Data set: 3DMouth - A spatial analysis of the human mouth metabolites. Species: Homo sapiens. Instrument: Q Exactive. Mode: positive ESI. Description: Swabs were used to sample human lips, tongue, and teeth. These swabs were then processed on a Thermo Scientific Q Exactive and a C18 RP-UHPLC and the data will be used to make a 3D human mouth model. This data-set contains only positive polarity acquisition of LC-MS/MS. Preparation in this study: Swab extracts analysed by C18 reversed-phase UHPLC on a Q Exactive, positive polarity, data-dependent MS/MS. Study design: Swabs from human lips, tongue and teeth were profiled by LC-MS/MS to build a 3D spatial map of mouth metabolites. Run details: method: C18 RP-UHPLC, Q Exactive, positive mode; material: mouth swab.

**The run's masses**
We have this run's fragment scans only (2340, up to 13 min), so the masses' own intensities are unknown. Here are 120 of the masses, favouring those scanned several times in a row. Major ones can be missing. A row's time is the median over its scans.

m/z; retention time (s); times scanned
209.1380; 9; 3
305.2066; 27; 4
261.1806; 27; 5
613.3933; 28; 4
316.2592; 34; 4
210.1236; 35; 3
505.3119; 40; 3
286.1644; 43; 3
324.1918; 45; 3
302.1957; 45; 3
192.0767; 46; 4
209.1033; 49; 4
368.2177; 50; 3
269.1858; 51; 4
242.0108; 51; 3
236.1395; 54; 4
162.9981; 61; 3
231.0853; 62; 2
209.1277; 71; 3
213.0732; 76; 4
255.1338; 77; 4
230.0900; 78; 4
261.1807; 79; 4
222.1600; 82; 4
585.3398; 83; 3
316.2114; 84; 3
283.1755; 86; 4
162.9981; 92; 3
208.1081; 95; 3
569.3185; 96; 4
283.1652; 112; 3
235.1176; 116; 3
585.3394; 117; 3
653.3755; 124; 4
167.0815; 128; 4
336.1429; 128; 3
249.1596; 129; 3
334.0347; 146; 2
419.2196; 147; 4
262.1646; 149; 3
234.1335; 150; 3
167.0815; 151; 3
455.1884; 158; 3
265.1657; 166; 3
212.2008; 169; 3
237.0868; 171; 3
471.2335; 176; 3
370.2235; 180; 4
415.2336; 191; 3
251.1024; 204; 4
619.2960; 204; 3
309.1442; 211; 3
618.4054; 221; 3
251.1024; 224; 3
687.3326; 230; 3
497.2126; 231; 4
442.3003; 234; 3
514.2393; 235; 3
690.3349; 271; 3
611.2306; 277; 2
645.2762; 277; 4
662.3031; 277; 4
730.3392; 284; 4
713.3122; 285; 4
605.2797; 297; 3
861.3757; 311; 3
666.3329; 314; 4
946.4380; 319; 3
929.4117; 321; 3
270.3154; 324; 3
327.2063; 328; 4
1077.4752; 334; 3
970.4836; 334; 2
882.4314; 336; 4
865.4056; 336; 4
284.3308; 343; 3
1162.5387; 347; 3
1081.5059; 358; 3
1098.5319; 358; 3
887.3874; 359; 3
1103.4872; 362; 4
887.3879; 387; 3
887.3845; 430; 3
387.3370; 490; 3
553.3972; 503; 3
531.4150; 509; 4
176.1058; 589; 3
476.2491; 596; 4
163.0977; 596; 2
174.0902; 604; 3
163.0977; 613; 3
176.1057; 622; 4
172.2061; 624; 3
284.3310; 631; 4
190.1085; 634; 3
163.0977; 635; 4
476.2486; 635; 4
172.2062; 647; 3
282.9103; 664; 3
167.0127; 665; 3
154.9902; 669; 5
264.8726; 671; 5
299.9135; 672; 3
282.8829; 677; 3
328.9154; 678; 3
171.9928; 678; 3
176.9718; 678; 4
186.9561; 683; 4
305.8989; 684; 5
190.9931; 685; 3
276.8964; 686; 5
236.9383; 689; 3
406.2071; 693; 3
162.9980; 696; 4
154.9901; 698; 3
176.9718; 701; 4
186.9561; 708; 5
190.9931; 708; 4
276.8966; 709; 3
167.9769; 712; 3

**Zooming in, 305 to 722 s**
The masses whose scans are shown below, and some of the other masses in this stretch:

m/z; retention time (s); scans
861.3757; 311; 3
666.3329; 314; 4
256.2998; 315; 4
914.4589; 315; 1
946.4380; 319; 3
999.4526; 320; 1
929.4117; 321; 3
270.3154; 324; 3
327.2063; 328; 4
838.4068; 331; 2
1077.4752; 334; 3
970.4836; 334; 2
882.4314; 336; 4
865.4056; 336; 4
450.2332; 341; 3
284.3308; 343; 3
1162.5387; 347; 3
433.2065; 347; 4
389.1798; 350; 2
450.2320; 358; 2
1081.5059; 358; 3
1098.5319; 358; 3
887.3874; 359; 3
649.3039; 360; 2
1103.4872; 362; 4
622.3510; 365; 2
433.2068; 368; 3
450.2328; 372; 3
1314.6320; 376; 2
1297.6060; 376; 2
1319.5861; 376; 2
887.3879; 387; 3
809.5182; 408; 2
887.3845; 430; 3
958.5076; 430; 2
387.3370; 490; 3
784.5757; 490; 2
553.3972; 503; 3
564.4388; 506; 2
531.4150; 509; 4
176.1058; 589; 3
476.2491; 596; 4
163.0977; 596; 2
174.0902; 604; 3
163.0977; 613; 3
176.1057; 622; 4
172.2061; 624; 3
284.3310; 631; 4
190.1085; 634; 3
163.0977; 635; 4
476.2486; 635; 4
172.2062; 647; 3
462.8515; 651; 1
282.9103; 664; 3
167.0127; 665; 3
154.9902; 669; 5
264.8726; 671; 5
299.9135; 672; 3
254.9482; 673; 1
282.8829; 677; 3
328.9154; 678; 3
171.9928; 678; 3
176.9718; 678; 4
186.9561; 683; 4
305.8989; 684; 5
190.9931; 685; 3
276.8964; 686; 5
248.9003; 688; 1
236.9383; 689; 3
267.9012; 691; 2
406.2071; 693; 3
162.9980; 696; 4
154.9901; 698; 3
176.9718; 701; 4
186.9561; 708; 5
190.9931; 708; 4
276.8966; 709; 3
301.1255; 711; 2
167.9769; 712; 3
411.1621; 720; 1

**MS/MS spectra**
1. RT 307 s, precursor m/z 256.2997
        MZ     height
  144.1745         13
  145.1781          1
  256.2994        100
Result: Composition C17H38N+; not identified further. Confidence 1.00. Class: Organonitrogen compounds.
Peaks:
  144.1745 = C9H22N+
  256.2994 = C17H38N+ (precursor)

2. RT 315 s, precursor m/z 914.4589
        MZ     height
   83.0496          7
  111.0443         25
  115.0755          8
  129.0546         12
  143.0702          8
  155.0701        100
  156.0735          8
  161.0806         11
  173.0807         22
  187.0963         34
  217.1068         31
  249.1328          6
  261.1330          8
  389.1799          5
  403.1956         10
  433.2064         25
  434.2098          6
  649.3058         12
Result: Likely formula C41H68O21 ([M+NH4]+, ion C41H72NO21+). Confidence 0.90.
Peaks:
  83.0496 = C5H7O+
  111.0443 = C6H7O2+
  115.0755 = C6H11O2+
  129.0546 = C6H9O3+
  143.0702 = C7H11O3+
  161.0806 = C7H13O4+
  187.0963 = C9H15O4+
  217.1068 = C10H17O5+
  249.1328 = C11H21O6+
  261.1330 = C12H21O6+
  389.1799 = C18H29O9+
  403.1956 = C19H31O9+
  433.2064 = C20H33O10+
  649.3058 = C30H49O15+

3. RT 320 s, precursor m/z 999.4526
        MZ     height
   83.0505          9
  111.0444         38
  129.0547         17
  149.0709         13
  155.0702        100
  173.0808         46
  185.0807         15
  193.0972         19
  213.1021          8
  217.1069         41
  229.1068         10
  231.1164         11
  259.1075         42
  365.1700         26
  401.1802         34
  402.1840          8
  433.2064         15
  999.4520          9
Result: Small ions: 83.0505 C5H7O+.

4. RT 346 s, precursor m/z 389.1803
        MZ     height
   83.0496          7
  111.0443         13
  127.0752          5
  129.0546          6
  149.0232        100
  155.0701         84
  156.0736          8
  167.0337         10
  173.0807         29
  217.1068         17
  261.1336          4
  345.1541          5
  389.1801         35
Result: [M+H]+ of C18H28O9; best candidate, uncertain: 1,4,7,14,17-pentaoxacyclotricosane-8,13,18,23-tetrone, O=C1CCCCC(=O)OCCOC(=O)CCCCC(=O)OCCOCCO1. Confidence 0.65.
Peaks:
  83.0496 = C5H7O+
  111.0443 = C6H7O2+
  127.0752 = C7H11O2+
  129.0546 = C6H9O3+
  149.0232 = C8H5O3+
  167.0337 = C8H7O4+
  217.1068 = C10H17O5+
  261.1336 = C12H21O6+
  345.1541 = C16H25O8+ loss of C2H4O
  389.1801 = C18H29O9+ (precursor)
Chance of each structure for C18H28O9 [M+H]+:
  1,4,7,14,17-pentaoxacyclotricosane-8,13,18,23-tetrone, O=C1CCCCC(=O)OCCOC(=O)CCCCC(=O)OCCOCCO1 65%
  not listed 35%

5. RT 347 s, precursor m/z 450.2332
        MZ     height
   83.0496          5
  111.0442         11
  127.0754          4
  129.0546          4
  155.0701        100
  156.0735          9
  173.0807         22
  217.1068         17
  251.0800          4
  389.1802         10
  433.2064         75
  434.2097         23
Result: [M+NH4]+ of C20H32O10, probably 1,4,7,14,17,20-hexaoxacyclohexacosane-8,13,21,26-tetrone, O=C1CCCCC(=O)OCCOCCOC(=O)CCCCC(=O)OCCOCCO1. Confidence 0.74. Class: Carboxylic acids and derivatives.
Peaks:
  83.0496 = C5H7O+
  111.0442 = C6H7O2+
  217.1068 = C10H17O5+
  389.1802 = C18H29O9+ loss of C2H7NO
  433.2064 = C20H33O10+ loss of NH3
Chance of each structure for C20H32O10 [M+NH4]+:
  1,4,7,14,17,20-hexaoxacyclohexacosane-8,13,21,26-tetrone, O=C1CCCCC(=O)OCCOCCOC(=O)CCCCC(=O)OCCOCCO1 74%
  not listed 26%

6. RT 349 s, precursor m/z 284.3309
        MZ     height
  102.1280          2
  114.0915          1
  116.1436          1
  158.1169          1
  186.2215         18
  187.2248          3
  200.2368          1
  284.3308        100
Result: Best ion formula, uncertain: C19H42N+. Confidence 0.77.
Peaks:
  102.1280 = C6H16N+
  116.1436 = C7H18N+
  186.2215 = C12H28N+ loss of C7H14
  200.2368 = C13H30N+ loss of C6H12
  284.3308 = C19H42N+ (precursor)

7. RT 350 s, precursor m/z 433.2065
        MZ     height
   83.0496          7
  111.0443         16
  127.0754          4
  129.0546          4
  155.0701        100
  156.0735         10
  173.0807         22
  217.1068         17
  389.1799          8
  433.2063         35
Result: [M+H]+ of C20H32O10; best candidate, uncertain: 1,4,7,14,17,20-hexaoxacyclohexacosane-8,13,21,26-tetrone, O=C1CCCCC(=O)OCCOCCOC(=O)CCCCC(=O)OCCOCCO1. Confidence 0.67. Class: Carboxylic acids and derivatives.
Peaks:
  83.0496 = C5H7O+
  111.0443 = C6H7O2+
  127.0754 = C7H11O2+
  217.1068 = C10H17O5+
  389.1799 = C18H29O9+ loss of C2H4O
  433.2063 = C20H33O10+ (precursor)
Chance of each structure for C20H32O10 [M+H]+:
  1,4,7,14,17,20-hexaoxacyclohexacosane-8,13,21,26-tetrone, O=C1CCCCC(=O)OCCOCCOC(=O)CCCCC(=O)OCCOCCO1 67%
  not listed 33%

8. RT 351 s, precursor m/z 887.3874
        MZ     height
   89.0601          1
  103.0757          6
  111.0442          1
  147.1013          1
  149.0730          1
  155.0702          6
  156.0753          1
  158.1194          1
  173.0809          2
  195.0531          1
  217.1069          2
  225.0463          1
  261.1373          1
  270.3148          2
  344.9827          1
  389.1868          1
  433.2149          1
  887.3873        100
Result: Likely formula C40H64O20 ([M+Na]+, ion C40H64NaO20+). This ion alone may not settle the call. Confidence 0.85.
Peaks:
  89.0601 = C4H9O2+
  103.0757 = C5H11O2+
  111.0442 = C6H7O2+
  147.1013 = C7H15O3+
  887.3873 = C40H64NaO20+ (precursor)

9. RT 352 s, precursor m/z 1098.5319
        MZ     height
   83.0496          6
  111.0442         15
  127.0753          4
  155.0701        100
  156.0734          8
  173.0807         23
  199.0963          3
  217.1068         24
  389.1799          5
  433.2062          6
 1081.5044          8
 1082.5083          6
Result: Likely formula C50H80O25 ([M+NH4]+, ion C50H84NO25+). Confidence 0.75.
Peaks:
  83.0496 = C5H7O+
  111.0442 = C6H7O2+
  127.0753 = C7H11O2+
  217.1068 = C10H17O5+
  389.1799 = C18H29O9+
  1081.5044 = C50H81O25+ loss of NH3
  1082.5083 = C49H80NO25+ loss of CH4

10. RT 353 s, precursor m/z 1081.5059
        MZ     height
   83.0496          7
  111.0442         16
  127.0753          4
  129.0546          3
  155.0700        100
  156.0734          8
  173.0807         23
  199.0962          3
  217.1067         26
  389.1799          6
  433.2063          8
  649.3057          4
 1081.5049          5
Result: Comes out with scan 9, and the two masses fit one molecule, C50H80O25, as [M+NH4]+ there and [M+H]+ here. That would make the ion C50H81O25+.
Peaks:
  83.0496 = C5H7O+
  111.0442 = C6H7O2+
  127.0753 = C7H11O2+
  217.1067 = C10H17O5+
  389.1799 = C18H29O9+
  433.2063 = C20H33O10+
  1081.5049 = C50H81O25+ (precursor)

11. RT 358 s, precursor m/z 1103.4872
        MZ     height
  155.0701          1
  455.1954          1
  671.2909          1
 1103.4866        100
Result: Elutes with scan 9, and the two masses fit one molecule, C50H80O25, as [M+NH4]+ there and [M+Na]+ here. Going by this scan only: Best ion formula, uncertain: C52H79O25+. A better scan would help confirm this. Confidence 0.74.
Peaks:
  455.1954 = C22H31O10+
  671.2909 = C32H47O15+
  1103.4866 = C52H79O25+ (precursor)
Chance of each structure for C52H78O25 [M+H]+:
  COCC1OC(OC2C(COCc3ccccc3)OC(C)C(OC)C2OC)C(OC)C(OC)C1OC1OC(CO)C(OC2OC(CO)C(OC3OC4COC(c5ccccc5)OC4C(O)C3O)C(O)C2O)C(OC)C1OC 11%
  not listed 89%

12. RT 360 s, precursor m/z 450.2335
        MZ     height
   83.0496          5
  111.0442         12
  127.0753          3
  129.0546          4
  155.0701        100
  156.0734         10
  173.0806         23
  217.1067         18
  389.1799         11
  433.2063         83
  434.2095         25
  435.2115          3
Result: [M+NH4]+ of C20H32O10, probably 1,4,7,14,17,20-hexaoxacyclohexacosane-8,13,21,26-tetrone, O=C1CCCCC(=O)OCCOCCOC(=O)CCCCC(=O)OCCOCCO1. Confidence 0.74. Class: Carboxylic acids and derivatives.
Peaks:
  83.0496 = C5H7O+
  111.0442 = C6H7O2+
  129.0546 = C6H9O3+
  217.1067 = C10H17O5+
  389.1799 = C18H29O9+ loss of C2H7NO
  433.2063 = C20H33O10+ loss of NH3
Chance of each structure for C20H32O10 [M+NH4]+:
  1,4,7,14,17,20-hexaoxacyclohexacosane-8,13,21,26-tetrone, O=C1CCCCC(=O)OCCOCCOC(=O)CCCCC(=O)OCCOCCO1 74%
  not listed 26%

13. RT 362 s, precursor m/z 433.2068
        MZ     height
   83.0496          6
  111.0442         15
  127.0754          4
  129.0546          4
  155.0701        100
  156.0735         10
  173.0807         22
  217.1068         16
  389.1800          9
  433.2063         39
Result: [M+H]+ of C20H32O10; best candidate, uncertain: 1,4,7,14,17,20-hexaoxacyclohexacosane-8,13,21,26-tetrone, O=C1CCCCC(=O)OCCOCCOC(=O)CCCCC(=O)OCCOCCO1. Confidence 0.67.
Peaks:
  83.0496 = C5H7O+
  111.0442 = C6H7O2+
  127.0754 = C7H11O2+
  129.0546 = C6H9O3+
  217.1068 = C10H17O5+
  389.1800 = C18H29O9+ loss of C2H4O
  433.2063 = C20H33O10+ (precursor)
Chance of each structure for C20H32O10 [M+H]+:
  1,4,7,14,17,20-hexaoxacyclohexacosane-8,13,21,26-tetrone, O=C1CCCCC(=O)OCCOCCOC(=O)CCCCC(=O)OCCOCCO1 67%
  not listed 33%

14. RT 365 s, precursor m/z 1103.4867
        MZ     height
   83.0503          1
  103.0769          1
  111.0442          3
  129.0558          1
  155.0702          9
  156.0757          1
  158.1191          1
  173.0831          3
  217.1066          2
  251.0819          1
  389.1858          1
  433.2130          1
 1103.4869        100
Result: This mass peaks at the same time as that of scan 9, and the two masses fit one molecule, C50H80O25, as [M+NH4]+ there and [M+Na]+ here. Without that clue: Best ion formula, uncertain: C52H79O25+. A better scan would help confirm this. Confidence 0.74.
Peaks:
  83.0503 = C5H7O+
  103.0769 = C5H11O2+
  111.0442 = C6H7O2+
  129.0558 = C6H9O3+
  217.1066 = C10H17O5+
  1103.4869 = C52H79O25+ (precursor)
Chance of each structure for C52H78O25 [M+H]+:
  COCC1OC(OC2C(COCc3ccccc3)OC(C)C(OC)C2OC)C(OC)C(OC)C1OC1OC(CO)C(OC2OC(CO)C(OC3OC4COC(c5ccccc5)OC4C(O)C3O)C(O)C2O)C(OC)C1OC 11%
  not listed 89%

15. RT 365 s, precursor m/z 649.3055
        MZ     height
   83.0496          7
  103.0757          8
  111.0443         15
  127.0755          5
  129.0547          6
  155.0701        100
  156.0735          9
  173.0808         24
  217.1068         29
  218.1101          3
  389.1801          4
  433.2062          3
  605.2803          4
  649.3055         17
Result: Best ion formula, uncertain: C30H49O15+. Confidence 0.66.
Peaks:
  83.0496 = C5H7O+
  103.0757 = C5H11O2+
  111.0443 = C6H7O2+
  127.0755 = C7H11O2+
  129.0547 = C6H9O3+
  217.1068 = C10H17O5+
  389.1801 = C18H29O9+
  605.2803 = C28H45O14+ loss of C2H4O
  649.3055 = C30H49O15+ (precursor)
Chance of each structure for C30H48O15 [M+H]+:
  O=C1CCCCC(=O)OCCOCCOC(=O)CCCCC(=O)OCCOCCOC(=O)CCCCC(=O)OCCOCCO1 (in silico) 22%
  not listed 78%

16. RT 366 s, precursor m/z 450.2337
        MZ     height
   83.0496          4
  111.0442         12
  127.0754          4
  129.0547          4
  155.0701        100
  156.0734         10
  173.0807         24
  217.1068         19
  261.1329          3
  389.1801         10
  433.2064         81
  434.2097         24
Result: [M+NH4]+ of C20H32O10, probably 1,4,7,14,17,20-hexaoxacyclohexacosane-8,13,21,26-tetrone, O=C1CCCCC(=O)OCCOCCOC(=O)CCCCC(=O)OCCOCCO1. Confidence 0.74. Class: Carboxylic acids and derivatives.
Peaks:
  83.0496 = C5H7O+
  111.0442 = C6H7O2+
  129.0547 = C6H9O3+
  217.1068 = C10H17O5+
  389.1801 = C18H29O9+ loss of C2H7NO
  433.2064 = C20H33O10+ loss of NH3
Chance of each structure for C20H32O10 [M+NH4]+:
  1,4,7,14,17,20-hexaoxacyclohexacosane-8,13,21,26-tetrone, O=C1CCCCC(=O)OCCOCCOC(=O)CCCCC(=O)OCCOCCO1 74%
  not listed 26%

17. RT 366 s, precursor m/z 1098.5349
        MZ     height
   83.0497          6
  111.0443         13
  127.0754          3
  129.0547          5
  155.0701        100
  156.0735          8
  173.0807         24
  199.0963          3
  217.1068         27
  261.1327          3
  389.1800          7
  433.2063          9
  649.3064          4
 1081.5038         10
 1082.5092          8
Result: Likely formula C50H80O25 ([M+NH4]+, ion C50H84NO25+). Confidence 0.75.
Peaks:
  83.0497 = C5H7O+
  111.0443 = C6H7O2+
  129.0547 = C6H9O3+
  217.1068 = C10H17O5+
  389.1800 = C18H29O9+
  433.2063 = C20H33O10+
  1081.5038 = C50H81O25+ loss of NH3
  1082.5092 = C49H80NO25+ loss of CH4

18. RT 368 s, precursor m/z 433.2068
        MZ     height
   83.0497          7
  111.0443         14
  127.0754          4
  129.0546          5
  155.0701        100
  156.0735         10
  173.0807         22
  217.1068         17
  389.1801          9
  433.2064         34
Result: [M+H]+ of C20H32O10; best candidate, uncertain: 1,4,7,14,17,20-hexaoxacyclohexacosane-8,13,21,26-tetrone, O=C1CCCCC(=O)OCCOCCOC(=O)CCCCC(=O)OCCOCCO1. Confidence 0.67. Class: Carboxylic acids and derivatives.
Peaks:
  83.0497 = C5H7O+
  111.0443 = C6H7O2+
  127.0754 = C7H11O2+
  129.0546 = C6H9O3+
  217.1068 = C10H17O5+
  389.1801 = C18H29O9+ loss of C2H4O
  433.2064 = C20H33O10+ (precursor)
Chance of each structure for C20H32O10 [M+H]+:
  1,4,7,14,17,20-hexaoxacyclohexacosane-8,13,21,26-tetrone, O=C1CCCCC(=O)OCCOCCOC(=O)CCCCC(=O)OCCOCCO1 67%
  not listed 33%

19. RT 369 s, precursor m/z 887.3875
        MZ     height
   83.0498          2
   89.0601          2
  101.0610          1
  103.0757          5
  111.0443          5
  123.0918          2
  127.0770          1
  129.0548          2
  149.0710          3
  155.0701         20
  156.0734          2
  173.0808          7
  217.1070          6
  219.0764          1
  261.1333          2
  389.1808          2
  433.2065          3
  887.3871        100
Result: Likely formula C40H64O20 ([M+Na]+, ion C40H64NaO20+). This ion alone may not settle the call. Confidence 0.82.
Peaks:
  83.0498 = C5H7O+
  89.0601 = C4H9O2+
  101.0610 = C5H9O2+
  103.0757 = C5H11O2+
  111.0443 = C6H7O2+
  127.0770 = C7H11O2+
  129.0548 = C6H9O3+
  887.3871 = C40H64NaO20+ (precursor)

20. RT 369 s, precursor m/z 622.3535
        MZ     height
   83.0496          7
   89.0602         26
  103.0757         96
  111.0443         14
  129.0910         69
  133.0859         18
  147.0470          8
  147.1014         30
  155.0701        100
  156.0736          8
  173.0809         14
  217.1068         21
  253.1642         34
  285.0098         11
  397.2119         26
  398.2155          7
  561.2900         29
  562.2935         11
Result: Small ions: 89.0602 C4H9O2+.

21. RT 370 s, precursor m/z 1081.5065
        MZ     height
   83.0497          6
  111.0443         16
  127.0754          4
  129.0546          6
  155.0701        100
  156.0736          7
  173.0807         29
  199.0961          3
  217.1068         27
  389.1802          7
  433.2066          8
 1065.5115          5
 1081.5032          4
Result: This mass peaks at the same time as that of scan 9, and together they fit one molecule, C50H80O25, as [M+NH4]+ there and [M+H]+ here. That would make the ion C50H81O25+.
Peaks:
  83.0497 = C5H7O+
  111.0443 = C6H7O2+
  129.0546 = C6H9O3+
  217.1068 = C10H17O5+
  389.1802 = C18H29O9+
  433.2066 = C20H33O10+
  1081.5032 = C50H81O25+ (precursor)

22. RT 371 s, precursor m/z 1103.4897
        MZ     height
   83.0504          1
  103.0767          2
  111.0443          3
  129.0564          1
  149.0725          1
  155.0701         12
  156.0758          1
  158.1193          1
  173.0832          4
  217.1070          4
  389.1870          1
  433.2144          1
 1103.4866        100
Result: This mass peaks at the same time as that of scan 9, and the two masses fit one molecule, C50H80O25, as [M+NH4]+ there and [M+Na]+ here. Going by this scan only: Best ion formula, uncertain: C52H79O25+. A better scan would help confirm this. Confidence 0.73.
Peaks:
  83.0504 = C5H7O+
  103.0767 = C5H11O2+
  111.0443 = C6H7O2+
  129.0564 = C6H9O3+
  217.1070 = C10H17O5+
  433.2144 = C31H29O2+
  1103.4866 = C52H79O25+ (precursor)
Chance of each structure for C52H78O25 [M+H]+:
  COCC1OC(OC2C(COCc3ccccc3)OC(C)C(OC)C2OC)C(OC)C(OC)C1OC1OC(CO)C(OC2OC(CO)C(OC3OC4COC(c5ccccc5)OC4C(O)C3O)C(O)C2O)C(OC)C1OC 11%
  not listed 89%

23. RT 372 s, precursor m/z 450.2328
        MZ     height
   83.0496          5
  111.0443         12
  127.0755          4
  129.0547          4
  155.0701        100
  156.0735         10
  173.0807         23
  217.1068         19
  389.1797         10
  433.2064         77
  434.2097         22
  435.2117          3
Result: [M+NH4]+ of C20H32O10, probably 1,4,7,14,17,20-hexaoxacyclohexacosane-8,13,21,26-tetrone, O=C1CCCCC(=O)OCCOCCOC(=O)CCCCC(=O)OCCOCCO1. Confidence 0.74. Class: Carboxylic acids and derivatives.
Peaks:
  83.0496 = C5H7O+
  111.0443 = C6H7O2+
  129.0547 = C6H9O3+
  217.1068 = C10H17O5+
  389.1797 = C18H29O9+ loss of C2H7NO
  433.2064 = C20H33O10+ loss of NH3
Chance of each structure for C20H32O10 [M+NH4]+:
  1,4,7,14,17,20-hexaoxacyclohexacosane-8,13,21,26-tetrone, O=C1CCCCC(=O)OCCOCCOC(=O)CCCCC(=O)OCCOCCO1 74%
  not listed 26%

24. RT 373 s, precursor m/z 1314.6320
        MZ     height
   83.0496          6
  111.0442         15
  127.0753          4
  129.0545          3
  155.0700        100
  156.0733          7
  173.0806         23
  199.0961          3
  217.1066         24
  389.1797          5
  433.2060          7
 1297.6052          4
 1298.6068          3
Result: Likely formula C30H48O15 ([2M+NH4]+, ion C60H100NO30+). Confidence 0.88. Class: Carboxylic acids and derivatives. This ion alone may not settle the call.
Peaks:
  83.0496 = C5H7O+
  111.0442 = C6H7O2+
  127.0753 = C7H11O2+
  217.1066 = C10H17O5+
  389.1797 = C18H29O9+

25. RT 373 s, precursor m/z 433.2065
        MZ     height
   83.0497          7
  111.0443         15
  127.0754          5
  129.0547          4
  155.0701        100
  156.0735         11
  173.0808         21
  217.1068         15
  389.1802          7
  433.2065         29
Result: [M+H]+ of C20H32O10; best candidate, uncertain: 1,4,7,14,17,20-hexaoxacyclohexacosane-8,13,21,26-tetrone, O=C1CCCCC(=O)OCCOCCOC(=O)CCCCC(=O)OCCOCCO1. Confidence 0.67. Class: Carboxylic acids and derivatives.
Peaks:
  83.0497 = C5H7O+
  111.0443 = C6H7O2+
  127.0754 = C7H11O2+
  129.0547 = C6H9O3+
  217.1068 = C10H17O5+
  389.1802 = C18H29O9+ loss of C2H4O
  433.2065 = C20H33O10+ (precursor)
Chance of each structure for C20H32O10 [M+H]+:
  1,4,7,14,17,20-hexaoxacyclohexacosane-8,13,21,26-tetrone, O=C1CCCCC(=O)OCCOCCOC(=O)CCCCC(=O)OCCOCCO1 67%
  not listed 33%

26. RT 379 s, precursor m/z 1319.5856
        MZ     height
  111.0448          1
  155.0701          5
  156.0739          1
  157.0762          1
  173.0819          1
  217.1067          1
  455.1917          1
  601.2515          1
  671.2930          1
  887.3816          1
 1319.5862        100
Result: Appears at about the same time as scan 24, and the two masses fit one molecule, C30H48O15, as [2M+NH4]+ there and [2M+Na]+ here. That would make the ion C60H96NaO30+.
Peaks:
  111.0448 = C6H7O2+
  1319.5862 = C60H96NaO30+ (precursor)

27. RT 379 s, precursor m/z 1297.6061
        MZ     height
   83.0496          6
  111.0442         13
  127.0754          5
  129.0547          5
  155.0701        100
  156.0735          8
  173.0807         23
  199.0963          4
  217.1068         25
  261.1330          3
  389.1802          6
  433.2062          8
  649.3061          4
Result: Elutes with scan 24, and together they fit one molecule, C30H48O15, as [2M+NH4]+ there and [2M+H]+ here. The ion is then C60H97O30+.
Peaks:
  83.0496 = C5H7O+
  111.0442 = C6H7O2+
  127.0754 = C7H11O2+
  129.0547 = C6H9O3+
  217.1068 = C10H17O5+
  389.1802 = C18H29O9+

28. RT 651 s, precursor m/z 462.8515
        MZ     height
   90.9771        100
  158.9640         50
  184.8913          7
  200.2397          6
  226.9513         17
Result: Probably not a sample metabolite as such: salt cluster ion, C4H8O10Cl2Na6K+. Confidence 0.87.

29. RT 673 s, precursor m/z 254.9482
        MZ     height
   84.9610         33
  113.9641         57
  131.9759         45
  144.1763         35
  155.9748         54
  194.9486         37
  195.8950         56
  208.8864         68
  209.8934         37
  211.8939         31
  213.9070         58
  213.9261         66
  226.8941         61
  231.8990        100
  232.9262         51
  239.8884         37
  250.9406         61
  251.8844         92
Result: Reads as inorganic or metal-containing ion. A better scan would help confirm this. Confidence 0.76.

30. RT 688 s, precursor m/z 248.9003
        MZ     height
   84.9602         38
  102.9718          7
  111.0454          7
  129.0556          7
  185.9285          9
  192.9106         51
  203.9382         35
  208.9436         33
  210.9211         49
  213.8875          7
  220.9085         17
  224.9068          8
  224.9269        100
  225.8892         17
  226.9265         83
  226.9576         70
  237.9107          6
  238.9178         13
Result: Reads as inorganic or metal-containing ion. Confidence 0.80.

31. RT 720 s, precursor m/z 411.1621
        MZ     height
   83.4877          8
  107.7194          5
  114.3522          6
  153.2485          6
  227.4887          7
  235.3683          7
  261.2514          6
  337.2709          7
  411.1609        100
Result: Composition C18H28NaO9+; not identified further. This ion alone may not settle the call.

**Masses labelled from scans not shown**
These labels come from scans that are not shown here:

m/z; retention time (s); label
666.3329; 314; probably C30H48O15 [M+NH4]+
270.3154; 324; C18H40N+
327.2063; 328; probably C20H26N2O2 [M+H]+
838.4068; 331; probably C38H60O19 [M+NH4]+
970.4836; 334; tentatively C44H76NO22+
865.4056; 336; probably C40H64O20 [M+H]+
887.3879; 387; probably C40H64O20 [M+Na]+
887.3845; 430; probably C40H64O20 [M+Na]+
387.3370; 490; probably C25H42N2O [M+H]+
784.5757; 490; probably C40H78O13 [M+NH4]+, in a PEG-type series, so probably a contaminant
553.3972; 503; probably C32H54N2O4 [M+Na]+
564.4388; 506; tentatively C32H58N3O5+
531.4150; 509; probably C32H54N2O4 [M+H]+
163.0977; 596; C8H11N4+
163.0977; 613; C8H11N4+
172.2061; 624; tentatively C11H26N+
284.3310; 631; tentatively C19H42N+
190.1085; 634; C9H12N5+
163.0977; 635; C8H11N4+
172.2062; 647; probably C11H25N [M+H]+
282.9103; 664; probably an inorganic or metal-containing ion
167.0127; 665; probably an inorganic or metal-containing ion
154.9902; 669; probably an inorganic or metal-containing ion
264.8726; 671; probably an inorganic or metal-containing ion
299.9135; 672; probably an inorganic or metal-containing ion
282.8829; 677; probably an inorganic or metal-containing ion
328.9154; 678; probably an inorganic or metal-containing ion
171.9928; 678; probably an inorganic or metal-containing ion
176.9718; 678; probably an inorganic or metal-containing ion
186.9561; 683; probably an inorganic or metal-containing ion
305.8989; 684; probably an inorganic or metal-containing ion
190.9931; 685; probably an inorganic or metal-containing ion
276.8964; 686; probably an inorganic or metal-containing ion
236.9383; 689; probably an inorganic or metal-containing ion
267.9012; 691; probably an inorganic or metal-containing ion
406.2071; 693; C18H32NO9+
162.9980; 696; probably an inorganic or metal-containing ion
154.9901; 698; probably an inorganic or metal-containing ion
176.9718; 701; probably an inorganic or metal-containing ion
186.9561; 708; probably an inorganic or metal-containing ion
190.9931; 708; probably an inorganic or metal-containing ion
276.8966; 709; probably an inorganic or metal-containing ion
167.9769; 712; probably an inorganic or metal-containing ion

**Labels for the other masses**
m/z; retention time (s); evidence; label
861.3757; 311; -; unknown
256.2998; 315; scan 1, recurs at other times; C17H38N+ (perhaps background, or a peak's tail)
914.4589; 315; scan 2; probably C41H68O21 [M+NH4]+
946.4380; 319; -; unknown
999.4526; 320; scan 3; unknown
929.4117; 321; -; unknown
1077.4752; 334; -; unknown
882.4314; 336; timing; probably [M+NH4]+ of the molecule that gives 865.4056 (C40H64O20)
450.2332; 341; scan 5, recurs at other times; likely 1,4,7,14,17,20-hexaoxacyclohexacosane-8,13,21,26-tetrone, C20H32O10 [M+NH4]+, usually a lab contaminant (perhaps background, or a peak's tail)
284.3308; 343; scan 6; tentatively C19H42N+
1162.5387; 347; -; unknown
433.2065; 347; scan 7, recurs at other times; tentatively 1,4,7,14,17,20-hexaoxacyclohexacosane-8,13,21,26-tetrone, C20H32O10 [M+H]+, usually a lab contaminant (perhaps background, or a peak's tail)
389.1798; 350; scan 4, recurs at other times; tentatively 1,4,7,14,17-pentaoxacyclotricosane-8,13,18,23-tetrone, C18H28O9 [M+H]+, usually a lab contaminant (perhaps background, or a peak's tail)
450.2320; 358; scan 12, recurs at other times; likely 1,4,7,14,17,20-hexaoxacyclohexacosane-8,13,21,26-tetrone, C20H32O10 [M+NH4]+, usually a lab contaminant (perhaps background, or a peak's tail)
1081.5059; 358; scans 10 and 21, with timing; probably [M+H]+ of the molecule that gives 1098.5319 (C50H80O25)
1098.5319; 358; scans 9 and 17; probably C50H80O25 [M+NH4]+
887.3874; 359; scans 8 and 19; probably C40H64O20 [M+Na]+
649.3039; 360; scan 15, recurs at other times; tentatively C30H49O15+ (perhaps background, or a peak's tail)
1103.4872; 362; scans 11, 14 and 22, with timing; tentatively C52H79O25+, though it may just be [M+Na]+ of the molecule that gives 1098.5319 (C50H80O25)
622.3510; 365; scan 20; unknown
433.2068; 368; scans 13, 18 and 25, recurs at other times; tentatively 1,4,7,14,17,20-hexaoxacyclohexacosane-8,13,21,26-tetrone, C20H32O10 [M+H]+, usually a lab contaminant (perhaps background, or a peak's tail)
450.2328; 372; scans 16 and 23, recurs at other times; likely 1,4,7,14,17,20-hexaoxacyclohexacosane-8,13,21,26-tetrone, C20H32O10 [M+NH4]+, usually a lab contaminant (perhaps background, or a peak's tail)
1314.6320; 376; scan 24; probably C30H48O15 [2M+NH4]+
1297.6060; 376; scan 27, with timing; probably [2M+H]+ of the molecule that gives 1314.6320 (C30H48O15)
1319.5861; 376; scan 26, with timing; probably [2M+Na]+ of the molecule that gives 1314.6320 (C30H48O15)
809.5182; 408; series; probably an ethoxylated polymer, in a series 44.026 Da apart in neutral mass
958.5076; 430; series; probably an ethoxylated polymer, in a series 44.026 Da apart in neutral mass
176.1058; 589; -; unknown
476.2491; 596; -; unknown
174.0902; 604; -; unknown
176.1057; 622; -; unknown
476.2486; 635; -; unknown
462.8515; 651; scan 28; probably a salt cluster ion
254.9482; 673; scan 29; probably an inorganic or metal-containing ion
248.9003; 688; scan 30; probably an inorganic or metal-containing ion
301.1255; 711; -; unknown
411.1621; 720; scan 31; probably C18H28NaO9+

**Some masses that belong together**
- At 336 s, 2 masses probably come from one molecule, C40H64O20: 865.4056 [M+H]+ and 882.4314 [M+NH4]+.
- At 358 s, 2 masses probably come from one molecule, C50H80O25: 1098.5319 [M+NH4]+ and 1081.5059 [M+H]+.
- At 376 s, 3 masses probably come from one molecule, C30H48O15: 1314.6320 [2M+NH4]+, 1297.6060 [2M+H]+ and 1319.5861 [2M+Na]+.